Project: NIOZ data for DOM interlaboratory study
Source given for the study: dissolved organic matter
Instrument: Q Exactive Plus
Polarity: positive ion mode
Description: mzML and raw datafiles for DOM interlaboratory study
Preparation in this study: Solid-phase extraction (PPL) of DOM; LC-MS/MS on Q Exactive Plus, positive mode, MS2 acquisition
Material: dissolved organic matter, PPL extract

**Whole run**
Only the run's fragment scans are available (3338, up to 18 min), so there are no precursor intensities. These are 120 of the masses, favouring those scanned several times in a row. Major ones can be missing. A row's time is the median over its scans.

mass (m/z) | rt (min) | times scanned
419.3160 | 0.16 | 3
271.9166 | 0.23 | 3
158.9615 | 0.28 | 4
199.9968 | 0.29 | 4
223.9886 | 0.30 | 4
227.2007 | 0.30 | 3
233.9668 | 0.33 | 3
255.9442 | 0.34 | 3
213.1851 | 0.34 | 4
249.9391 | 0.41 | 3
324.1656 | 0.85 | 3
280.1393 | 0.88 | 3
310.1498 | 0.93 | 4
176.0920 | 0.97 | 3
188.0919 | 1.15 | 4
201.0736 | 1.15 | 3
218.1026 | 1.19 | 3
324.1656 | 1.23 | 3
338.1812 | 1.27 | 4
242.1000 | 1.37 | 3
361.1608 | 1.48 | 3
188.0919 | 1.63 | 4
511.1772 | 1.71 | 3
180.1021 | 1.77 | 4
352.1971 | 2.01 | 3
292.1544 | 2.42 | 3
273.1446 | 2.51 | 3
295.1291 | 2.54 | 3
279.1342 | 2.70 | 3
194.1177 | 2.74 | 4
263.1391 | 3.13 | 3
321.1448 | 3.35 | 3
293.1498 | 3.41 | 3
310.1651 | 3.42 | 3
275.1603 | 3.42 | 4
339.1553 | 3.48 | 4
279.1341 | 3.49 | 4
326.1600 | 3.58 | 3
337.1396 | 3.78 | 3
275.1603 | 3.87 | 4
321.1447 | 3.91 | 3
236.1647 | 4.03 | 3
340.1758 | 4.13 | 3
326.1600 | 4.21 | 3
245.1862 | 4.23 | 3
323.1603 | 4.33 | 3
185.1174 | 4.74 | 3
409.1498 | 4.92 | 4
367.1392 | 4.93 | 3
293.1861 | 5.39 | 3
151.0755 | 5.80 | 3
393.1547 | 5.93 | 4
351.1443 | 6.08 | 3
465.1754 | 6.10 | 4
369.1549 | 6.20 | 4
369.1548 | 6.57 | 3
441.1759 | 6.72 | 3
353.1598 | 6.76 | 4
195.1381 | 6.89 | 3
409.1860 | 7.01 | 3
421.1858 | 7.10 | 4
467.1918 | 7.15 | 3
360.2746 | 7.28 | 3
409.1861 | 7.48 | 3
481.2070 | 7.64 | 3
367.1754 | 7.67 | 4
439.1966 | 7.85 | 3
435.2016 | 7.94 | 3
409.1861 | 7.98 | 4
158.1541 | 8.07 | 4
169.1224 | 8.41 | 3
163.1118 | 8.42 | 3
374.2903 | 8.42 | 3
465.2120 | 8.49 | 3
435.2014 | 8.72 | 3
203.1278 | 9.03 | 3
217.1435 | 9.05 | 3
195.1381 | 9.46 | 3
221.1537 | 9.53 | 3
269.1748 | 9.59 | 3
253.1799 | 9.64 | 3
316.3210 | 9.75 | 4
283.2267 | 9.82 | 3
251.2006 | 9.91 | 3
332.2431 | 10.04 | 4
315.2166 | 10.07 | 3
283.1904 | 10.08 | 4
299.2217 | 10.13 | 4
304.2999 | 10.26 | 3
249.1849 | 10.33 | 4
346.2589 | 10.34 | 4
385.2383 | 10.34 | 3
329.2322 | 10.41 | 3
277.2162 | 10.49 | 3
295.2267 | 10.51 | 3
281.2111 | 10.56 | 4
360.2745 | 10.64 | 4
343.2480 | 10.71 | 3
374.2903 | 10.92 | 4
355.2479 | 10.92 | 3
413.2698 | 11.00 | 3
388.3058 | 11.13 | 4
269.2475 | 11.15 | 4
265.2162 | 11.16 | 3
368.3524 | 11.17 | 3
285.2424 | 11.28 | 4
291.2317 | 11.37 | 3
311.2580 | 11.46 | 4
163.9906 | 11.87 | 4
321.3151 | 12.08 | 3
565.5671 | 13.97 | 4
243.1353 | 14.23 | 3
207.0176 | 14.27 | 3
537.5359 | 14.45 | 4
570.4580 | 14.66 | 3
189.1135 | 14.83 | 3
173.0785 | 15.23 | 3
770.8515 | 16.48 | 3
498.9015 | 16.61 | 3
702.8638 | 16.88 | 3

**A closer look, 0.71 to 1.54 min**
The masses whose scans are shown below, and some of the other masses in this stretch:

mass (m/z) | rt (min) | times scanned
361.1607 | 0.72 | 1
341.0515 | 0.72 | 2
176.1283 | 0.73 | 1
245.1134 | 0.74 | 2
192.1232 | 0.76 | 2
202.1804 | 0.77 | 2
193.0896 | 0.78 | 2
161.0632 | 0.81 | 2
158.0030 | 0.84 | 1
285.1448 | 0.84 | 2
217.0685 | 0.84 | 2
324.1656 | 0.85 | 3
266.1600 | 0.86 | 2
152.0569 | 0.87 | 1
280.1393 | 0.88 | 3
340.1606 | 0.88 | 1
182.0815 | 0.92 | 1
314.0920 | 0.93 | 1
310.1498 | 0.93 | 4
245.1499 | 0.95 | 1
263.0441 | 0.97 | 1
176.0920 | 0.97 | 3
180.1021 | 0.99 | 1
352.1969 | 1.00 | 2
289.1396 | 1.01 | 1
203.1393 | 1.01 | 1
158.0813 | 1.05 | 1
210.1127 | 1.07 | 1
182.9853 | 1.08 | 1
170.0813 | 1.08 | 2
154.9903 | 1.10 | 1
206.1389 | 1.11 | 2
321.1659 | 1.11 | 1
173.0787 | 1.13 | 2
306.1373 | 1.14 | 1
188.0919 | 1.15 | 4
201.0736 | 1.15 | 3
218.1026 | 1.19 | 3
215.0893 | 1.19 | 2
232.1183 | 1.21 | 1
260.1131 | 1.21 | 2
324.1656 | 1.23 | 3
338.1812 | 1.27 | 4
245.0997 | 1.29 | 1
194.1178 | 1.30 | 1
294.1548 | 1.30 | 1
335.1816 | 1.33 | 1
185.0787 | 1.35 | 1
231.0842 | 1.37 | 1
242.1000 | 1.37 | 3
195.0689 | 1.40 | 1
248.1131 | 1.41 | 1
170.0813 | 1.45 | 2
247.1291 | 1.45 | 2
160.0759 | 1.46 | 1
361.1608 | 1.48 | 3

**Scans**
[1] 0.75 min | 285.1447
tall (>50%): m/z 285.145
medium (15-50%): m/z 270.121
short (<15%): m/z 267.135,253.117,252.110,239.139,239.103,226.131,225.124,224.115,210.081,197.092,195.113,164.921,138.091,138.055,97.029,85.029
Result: Likely Palythene, CC=CNC1=C(OC)C(=NCC(=O)O)CC(O)(CO)C1 (C13H20N2O5, [M+H]+). Class: Carboxylic acids and derivatives.
Possible structures for C13H20N2O5 [M+H]+ (probability):
- Palythene, CC=CNC1=C(OC)C(=NCC(=O)O)CC(O)(CO)C1: 0.75
- something else: 0.25
Peaks:
- 85.029 = C4H5O2+
- 97.029 = C5H5O2+
- 138.055 = C7H8NO2+
- 138.091 = C8H12NO+
- 195.113 = C10H15N2O2+
- 197.092 = C9H13N2O3+
- 224.115 = C11H16N2O3+•
- 225.124 = C11H17N2O3+
- 239.103 = C11H15N2O4+
- 239.139 = C12H19N2O3+
- 252.110 = C12H16N2O4+•
- 267.135 = C13H19N2O4+
- 270.121 = C12H18N2O5+•
- 285.145 = C13H21N2O5+ precursor

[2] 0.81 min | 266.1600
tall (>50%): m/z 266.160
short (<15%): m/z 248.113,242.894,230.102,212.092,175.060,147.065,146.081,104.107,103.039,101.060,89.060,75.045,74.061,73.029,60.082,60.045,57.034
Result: Best ion formula, uncertain: C11H24NO6+.
Peaks:
- 57.034 = C3H5O+
- 60.045 = C2H6NO+
- 60.082 = C3H10N+
- 73.029 = C3H5O2+
- 74.061 = C3H8NO+
- 75.045 = C3H7O2+
- 89.060 = C4H9O2+
- 101.060 = C5H9O2+
- 103.039 = C4H7O3+
- 104.107 = C5H14NO+
- 146.081 = C6H12NO3+
- 147.065 = C6H11O4+
- 266.160 = C11H24NO6+ precursor

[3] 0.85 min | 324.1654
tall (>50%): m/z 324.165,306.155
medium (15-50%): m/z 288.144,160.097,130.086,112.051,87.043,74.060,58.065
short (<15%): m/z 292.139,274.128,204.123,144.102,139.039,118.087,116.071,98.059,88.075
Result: Likely formula C13H25NO8 ([M+H]+, ion C13H26NO8+).
Peaks:
- 58.065 = C3H8N+
- 74.060 = C3H8NO+
- 87.043 = C4H7O2+
- 88.075 = C4H10NO+
- 116.071 = C5H10NO2+
- 118.087 = C5H12NO2+
- 130.086 = C6H12NO2+
- 139.039 = C7H7O3+
- 144.102 = C7H14NO2+
- 160.097 = C7H14NO3+
- 204.123 = C9H18NO4+
- 288.144 = C13H22NO6+
- 306.155 = C13H24NO7+
- 324.165 = C13H26NO8+ precursor

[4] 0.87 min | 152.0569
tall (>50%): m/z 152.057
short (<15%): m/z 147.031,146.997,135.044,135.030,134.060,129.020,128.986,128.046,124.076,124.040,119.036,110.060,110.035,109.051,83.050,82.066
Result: Ion formula C5H6N5O+; adduct and structure open.

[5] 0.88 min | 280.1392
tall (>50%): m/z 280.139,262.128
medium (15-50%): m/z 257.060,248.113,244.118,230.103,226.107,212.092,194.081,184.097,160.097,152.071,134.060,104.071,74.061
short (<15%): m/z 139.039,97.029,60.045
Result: Likely formula C11H21NO7 ([M+H]+, ion C11H22NO7+).
Peaks:
- 60.045 = C2H6NO+
- 74.061 = C3H8NO+
- 97.029 = C5H5O2+
- 104.071 = C4H10NO2+
- 134.060 = C8H8NO+
- 139.039 = C7H7O3+
- 152.071 = C8H10NO2+
- 160.097 = C7H14NO3+
- 184.097 = C9H14NO3+
- 194.081 = C10H12NO3+
- 212.092 = C10H14NO4+
- 226.107 = C11H16NO4+
- 230.103 = C10H16NO5+
- 244.118 = C11H18NO5+
- 248.113 = C10H18NO6+
- 262.128 = C11H20NO6+
- 280.139 = C11H22NO7+ precursor

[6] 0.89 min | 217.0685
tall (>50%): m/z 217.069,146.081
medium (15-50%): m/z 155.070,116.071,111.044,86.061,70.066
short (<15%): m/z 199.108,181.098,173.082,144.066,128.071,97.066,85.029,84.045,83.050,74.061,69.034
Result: Fragments with one fitting formula: 144.066 C6H10NO3+, 86.061 C4H8NO+, 74.061 C3H8NO+, 70.066 C4H8N+. Often a marker: 70.066 (proline immonium); isomers are possible.

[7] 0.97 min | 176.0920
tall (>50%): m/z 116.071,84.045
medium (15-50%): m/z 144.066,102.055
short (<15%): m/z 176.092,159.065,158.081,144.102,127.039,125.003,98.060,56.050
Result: [M+H]+ of C7H13NO4; best candidate, uncertain: dimethyl 2-aminopentanedioate, COC(=O)CCC(N)C(=O)OC.
Possible structures for C7H13NO4 [M+H]+ (probability):
- dimethyl 2-aminopentanedioate, COC(=O)CCC(N)C(=O)OC: 0.70
- something else: 0.30
Peaks:
- 56.050 = C3H6N+
- 84.045 = C4H6NO+
- 98.060 = C5H8NO+
- 102.055 = C4H8NO2+
- 116.071 = C5H10NO2+
- 144.066 = C6H10NO3+
- 158.081 = C7H12NO3+
- 159.065 = C7H11O4+
- 176.092 = C7H14NO4+ precursor

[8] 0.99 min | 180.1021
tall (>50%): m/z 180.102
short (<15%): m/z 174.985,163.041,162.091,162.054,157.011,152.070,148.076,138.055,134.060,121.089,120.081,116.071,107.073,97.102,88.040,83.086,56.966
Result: Likely formula C10H13NO2 ([M+H]+, ion C10H14NO2+).

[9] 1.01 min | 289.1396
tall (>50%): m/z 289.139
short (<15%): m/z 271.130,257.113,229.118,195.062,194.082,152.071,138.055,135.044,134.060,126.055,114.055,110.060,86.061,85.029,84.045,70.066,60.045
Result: Best ion formula, uncertain: C12H21N2O6+.
Peaks:
- 60.045 = C2H6NO+
- 70.066 = C4H8N+
- 84.045 = C4H6NO+
- 85.029 = C4H5O2+
- 86.061 = C4H8NO+
- 110.060 = C6H8NO+
- 114.055 = C5H8NO2+
- 126.055 = C6H8NO2+
- 134.060 = C8H8NO+
- 135.044 = C8H7O2+
- 138.055 = C7H8NO2+
- 152.071 = C8H10NO2+
- 194.082 = C10H12NO3+
- 195.062 = C5H11N2O6+
- 229.118 = C10H17N2O4+
- 271.130 = C12H19N2O5+
- 289.139 = C12H21N2O6+ precursor

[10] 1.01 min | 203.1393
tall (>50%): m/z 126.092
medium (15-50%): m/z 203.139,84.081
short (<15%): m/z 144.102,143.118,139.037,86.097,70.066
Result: Likely formula C9H18N2O3 ([M+H]+, ion C9H19N2O3+).
Peaks:
- 84.081 = C5H10N+
- 126.092 = C7H12NO+
- 143.118 = C7H15N2O+
- 144.102 = C7H14NO2+
- 203.139 = C9H19N2O3+ precursor

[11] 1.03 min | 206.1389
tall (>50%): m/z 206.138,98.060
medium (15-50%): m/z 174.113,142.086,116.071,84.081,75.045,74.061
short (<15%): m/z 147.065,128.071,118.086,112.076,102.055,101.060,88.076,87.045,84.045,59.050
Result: Likely formula C9H19NO4 ([M+H]+, ion C9H20NO4+).
Peaks:
- 59.050 = C3H7O+
- 74.061 = C3H8NO+
- 75.045 = C3H7O2+
- 84.045 = C4H6NO+
- 84.081 = C5H10N+
- 87.045 = C4H7O2+
- 88.076 = C4H10NO+
- 98.060 = C5H8NO+
- 101.060 = C5H9O2+
- 102.055 = C4H8NO2+
- 112.076 = C6H10NO+
- 116.071 = C5H10NO2+
- 118.086 = C5H12NO2+
- 128.071 = C6H10NO2+
- 142.086 = C7H12NO2+
- 147.065 = C6H11O4+
- 174.113 = C8H16NO3+
- 206.138 = C9H20NO4+ precursor

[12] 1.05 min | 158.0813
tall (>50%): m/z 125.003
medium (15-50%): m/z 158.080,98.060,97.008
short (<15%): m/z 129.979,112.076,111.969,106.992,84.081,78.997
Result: Appears at about the same time as scan 7, and together they fit one molecule, C7H13NO4, as [M+H]+ there and [M+H-H2O]+ here. The ion is then C7H12NO3+.

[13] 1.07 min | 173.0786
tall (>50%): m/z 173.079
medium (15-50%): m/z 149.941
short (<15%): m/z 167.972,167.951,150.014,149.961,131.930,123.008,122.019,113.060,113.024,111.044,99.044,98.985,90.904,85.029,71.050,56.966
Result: Best ion formula, uncertain: C6H14NaO4+. The call may need more than this one scan.

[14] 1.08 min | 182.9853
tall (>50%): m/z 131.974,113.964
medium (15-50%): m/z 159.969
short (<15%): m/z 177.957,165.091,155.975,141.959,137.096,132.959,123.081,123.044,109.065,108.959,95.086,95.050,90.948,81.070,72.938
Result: Probably not a sample metabolite as such: iron adduct ion, FeC5H7N2O2+. A better scan would help confirm this.

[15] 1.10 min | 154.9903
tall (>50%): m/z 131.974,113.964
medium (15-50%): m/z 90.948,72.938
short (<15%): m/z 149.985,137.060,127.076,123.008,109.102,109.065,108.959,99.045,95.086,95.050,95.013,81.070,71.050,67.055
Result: Reads as inorganic or metal-containing ion.

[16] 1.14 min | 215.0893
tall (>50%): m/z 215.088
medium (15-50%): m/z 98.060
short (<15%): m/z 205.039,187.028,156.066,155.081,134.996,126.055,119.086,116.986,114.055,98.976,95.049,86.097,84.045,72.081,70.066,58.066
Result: Best ion formula, uncertain: C8H16NaO5+. The call may need more than this one scan.

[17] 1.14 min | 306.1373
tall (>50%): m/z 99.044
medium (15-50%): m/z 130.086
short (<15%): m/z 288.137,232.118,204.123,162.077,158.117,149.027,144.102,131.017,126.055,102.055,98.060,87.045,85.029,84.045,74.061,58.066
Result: Ranked ion formulas (unconfirmed): C13H24NO5S+ 0.71. Top candidate: [M+H]+ of C13H23NO5S. Assuming C13H24NO5S+: assigned ions: 149.027 C5H9O3S+, 144.102 C7H14NO2+, 130.086 C6H12NO2+, 126.055 C6H8NO2+, 99.044 C5H7O2+, 87.045 C4H7O2+, 58.066 C3H8N+.

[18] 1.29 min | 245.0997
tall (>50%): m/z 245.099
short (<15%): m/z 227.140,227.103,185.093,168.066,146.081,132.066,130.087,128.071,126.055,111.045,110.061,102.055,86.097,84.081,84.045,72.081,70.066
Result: Fragments with one fitting formula: 128.071 C6H10NO2+, 126.055 C6H8NO2+, 110.061 C6H8NO+, 102.055 C4H8NO2+, 86.097 C5H12N+, 84.081 C5H10N+, 84.045 C4H6NO+, 72.081 C4H10N+, 70.066 C4H8N+. Often a marker: 86.097 (leucine or isoleucine immonium), 84.081 (lysine or pipecolate immonium), 84.045 (glutamate or glutamine fragment); isomers are possible.

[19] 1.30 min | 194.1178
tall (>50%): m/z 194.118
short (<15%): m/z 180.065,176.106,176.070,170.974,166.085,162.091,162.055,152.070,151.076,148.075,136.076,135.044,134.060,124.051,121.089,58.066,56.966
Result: Ion formula C11H16NO2+; adduct and structure open. A better scan would help confirm this.
Peaks:
- 58.066 = C3H8N+
- 121.089 = C8H11N+•
- 134.060 = C8H8NO+
- 135.044 = C8H7O2+
- 136.076 = C8H10NO+
- 151.076 = C9H11O2+
- 152.070 = C8H10NO2+
- 194.118 = C11H16NO2+ precursor

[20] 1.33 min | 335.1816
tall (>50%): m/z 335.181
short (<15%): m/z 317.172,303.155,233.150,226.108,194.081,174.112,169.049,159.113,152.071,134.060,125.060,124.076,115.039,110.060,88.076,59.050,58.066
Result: Best ion formula, uncertain: C14H27N2O7+. Another ion of the same compound would help confirm this.
Peaks:
- 58.066 = C3H8N+
- 59.050 = C3H7O+
- 88.076 = C4H10NO+
- 110.060 = C6H8NO+
- 115.039 = C5H7O3+
- 124.076 = C7H10NO+
- 125.060 = C7H9O2+
- 134.060 = C8H8NO+
- 152.071 = C8H10NO2+
- 159.113 = C7H15N2O2+
- 169.049 = C8H9O4+
- 174.112 = C8H16NO3+
- 226.108 = C11H16NO4+
- 233.150 = C10H21N2O4+
- 303.155 = C13H23N2O6+
- 317.172 = C14H25N2O6+
- 335.181 = C14H27N2O7+ precursor

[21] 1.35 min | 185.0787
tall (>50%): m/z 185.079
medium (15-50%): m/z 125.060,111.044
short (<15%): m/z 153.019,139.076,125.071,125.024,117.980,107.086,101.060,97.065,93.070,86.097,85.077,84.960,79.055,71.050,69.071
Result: Fragments with one fitting formula: 125.071 C6H9N2O+, 125.024 C6H5O3+, 111.044 C6H7O2+, 101.060 C5H9O2+, 71.050 C4H7O+, 69.071 C5H9+.

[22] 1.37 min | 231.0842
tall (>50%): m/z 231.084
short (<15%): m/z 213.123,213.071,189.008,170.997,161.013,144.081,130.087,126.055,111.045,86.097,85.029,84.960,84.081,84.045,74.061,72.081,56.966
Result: Fragments with one fitting formula: 126.055 C6H8NO2+, 84.081 C5H10N+, 84.045 C4H6NO+, 74.061 C3H8NO+, 72.081 C4H10N+. Often a marker: 84.081 (lysine or pipecolate immonium), 84.045 (glutamate or glutamine fragment); isomers are possible.

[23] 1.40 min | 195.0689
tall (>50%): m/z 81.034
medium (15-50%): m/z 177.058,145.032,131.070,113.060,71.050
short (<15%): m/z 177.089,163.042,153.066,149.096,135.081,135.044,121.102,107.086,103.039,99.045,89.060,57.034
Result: Likely formula C7H14O4S ([M+H]+, ion C7H15O4S+).
Peaks:
- 57.034 = C3H5O+
- 71.050 = C4H7O+
- 81.034 = C5H5O+
- 89.060 = C4H9O2+
- 99.045 = C5H7O2+
- 103.039 = C4H7O3+
- 113.060 = C6H9O2+
- 131.070 = C6H11O3+
- 145.032 = C6H9O2S+
- 163.042 = C6H11O3S+
- 177.058 = C7H13O3S+

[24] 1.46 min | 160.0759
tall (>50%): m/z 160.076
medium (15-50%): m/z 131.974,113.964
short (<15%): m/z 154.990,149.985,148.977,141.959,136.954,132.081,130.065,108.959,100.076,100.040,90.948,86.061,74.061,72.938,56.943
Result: Best ion formula, uncertain: C10H10NO+. The call may need more than this one scan.

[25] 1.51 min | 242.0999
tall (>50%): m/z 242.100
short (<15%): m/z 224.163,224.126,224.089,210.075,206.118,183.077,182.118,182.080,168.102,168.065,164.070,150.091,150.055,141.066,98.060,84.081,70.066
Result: Best ion formula, uncertain: C9H17NNaO5+.
Peaks:
- 70.066 = C4H8N+
- 84.081 = C5H10N+
- 98.060 = C5H8NO+
- 150.055 = C8H8NO2+
- 150.091 = C9H12NO+
- 168.065 = C8H10NO3+
- 168.102 = C9H14NO2+
- 182.080 = C7H13NNaO3+
- 210.075 = C8H13NNaO4+
- 242.100 = C9H17NNaO5+ precursor

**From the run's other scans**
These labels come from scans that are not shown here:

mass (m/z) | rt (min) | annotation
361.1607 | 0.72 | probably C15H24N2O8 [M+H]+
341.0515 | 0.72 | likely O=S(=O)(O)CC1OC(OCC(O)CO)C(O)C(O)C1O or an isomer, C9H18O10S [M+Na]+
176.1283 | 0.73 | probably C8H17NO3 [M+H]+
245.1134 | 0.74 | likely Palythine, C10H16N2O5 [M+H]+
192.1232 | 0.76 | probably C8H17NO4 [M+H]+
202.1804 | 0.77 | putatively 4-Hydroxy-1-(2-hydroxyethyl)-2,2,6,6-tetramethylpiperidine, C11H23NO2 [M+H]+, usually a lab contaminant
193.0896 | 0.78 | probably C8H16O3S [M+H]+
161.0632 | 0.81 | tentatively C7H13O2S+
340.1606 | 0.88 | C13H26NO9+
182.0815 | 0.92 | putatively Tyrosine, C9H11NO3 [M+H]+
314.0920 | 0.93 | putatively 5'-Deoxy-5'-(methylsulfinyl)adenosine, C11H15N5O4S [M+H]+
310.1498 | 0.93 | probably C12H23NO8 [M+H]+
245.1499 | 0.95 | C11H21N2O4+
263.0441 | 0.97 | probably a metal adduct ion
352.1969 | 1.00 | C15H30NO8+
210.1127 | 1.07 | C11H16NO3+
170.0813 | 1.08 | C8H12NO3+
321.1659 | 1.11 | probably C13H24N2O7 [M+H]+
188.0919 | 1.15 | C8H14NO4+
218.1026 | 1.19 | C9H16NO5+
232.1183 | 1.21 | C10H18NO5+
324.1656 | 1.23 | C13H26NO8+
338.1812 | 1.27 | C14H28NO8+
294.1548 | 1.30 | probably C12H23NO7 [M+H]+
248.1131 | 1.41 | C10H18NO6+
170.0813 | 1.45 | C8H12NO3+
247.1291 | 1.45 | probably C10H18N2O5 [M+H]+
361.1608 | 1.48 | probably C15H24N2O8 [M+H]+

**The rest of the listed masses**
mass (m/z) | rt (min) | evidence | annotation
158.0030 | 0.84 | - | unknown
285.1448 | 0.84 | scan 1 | likely Palythene, C13H20N2O5 [M+H]+
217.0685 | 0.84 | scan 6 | unknown
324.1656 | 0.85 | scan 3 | probably C13H25NO8 [M+H]+
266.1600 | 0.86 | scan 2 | tentatively C11H24NO6+
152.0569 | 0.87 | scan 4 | probably C5H6N5O+
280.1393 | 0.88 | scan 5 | probably C11H21NO7 [M+H]+
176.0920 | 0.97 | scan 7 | tentatively dimethyl 2-aminopentanedioate, C7H13NO4 [M+H]+
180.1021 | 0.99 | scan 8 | probably C10H13NO2 [M+H]+
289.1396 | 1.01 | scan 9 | tentatively C12H21N2O6+
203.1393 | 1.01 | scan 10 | probably C9H18N2O3 [M+H]+
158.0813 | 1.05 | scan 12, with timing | probably [M+H-H2O]+ of the molecule that gives 176.0920 (tentatively dimethyl 2-aminopentanedioate)
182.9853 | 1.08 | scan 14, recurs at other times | probably an iron adduct ion (perhaps background, or a peak's tail)
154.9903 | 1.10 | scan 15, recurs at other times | probably an inorganic or metal-containing ion (perhaps background, or a peak's tail)
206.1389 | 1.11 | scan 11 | probably C9H19NO4 [M+H]+
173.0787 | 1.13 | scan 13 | tentatively C6H14NaO4+
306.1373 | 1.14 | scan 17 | unknown
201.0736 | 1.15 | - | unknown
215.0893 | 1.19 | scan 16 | tentatively C8H16NaO5+
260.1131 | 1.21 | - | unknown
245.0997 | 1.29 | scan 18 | unknown
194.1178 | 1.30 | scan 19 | probably C11H16NO2+
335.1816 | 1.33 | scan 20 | tentatively C14H27N2O7+
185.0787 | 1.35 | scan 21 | unknown
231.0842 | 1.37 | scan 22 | unknown
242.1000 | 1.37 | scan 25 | tentatively C9H17NNaO5+
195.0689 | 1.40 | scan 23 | probably C7H14O4S [M+H]+
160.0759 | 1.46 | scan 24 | tentatively C10H10NO+

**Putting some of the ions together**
- At 0.97 min, 2 masses probably come from one molecule, tentatively dimethyl 2-aminopentanedioate (C7H13NO4): 176.0920 [M+H]+ and 158.0813 [M+H-H2O]+.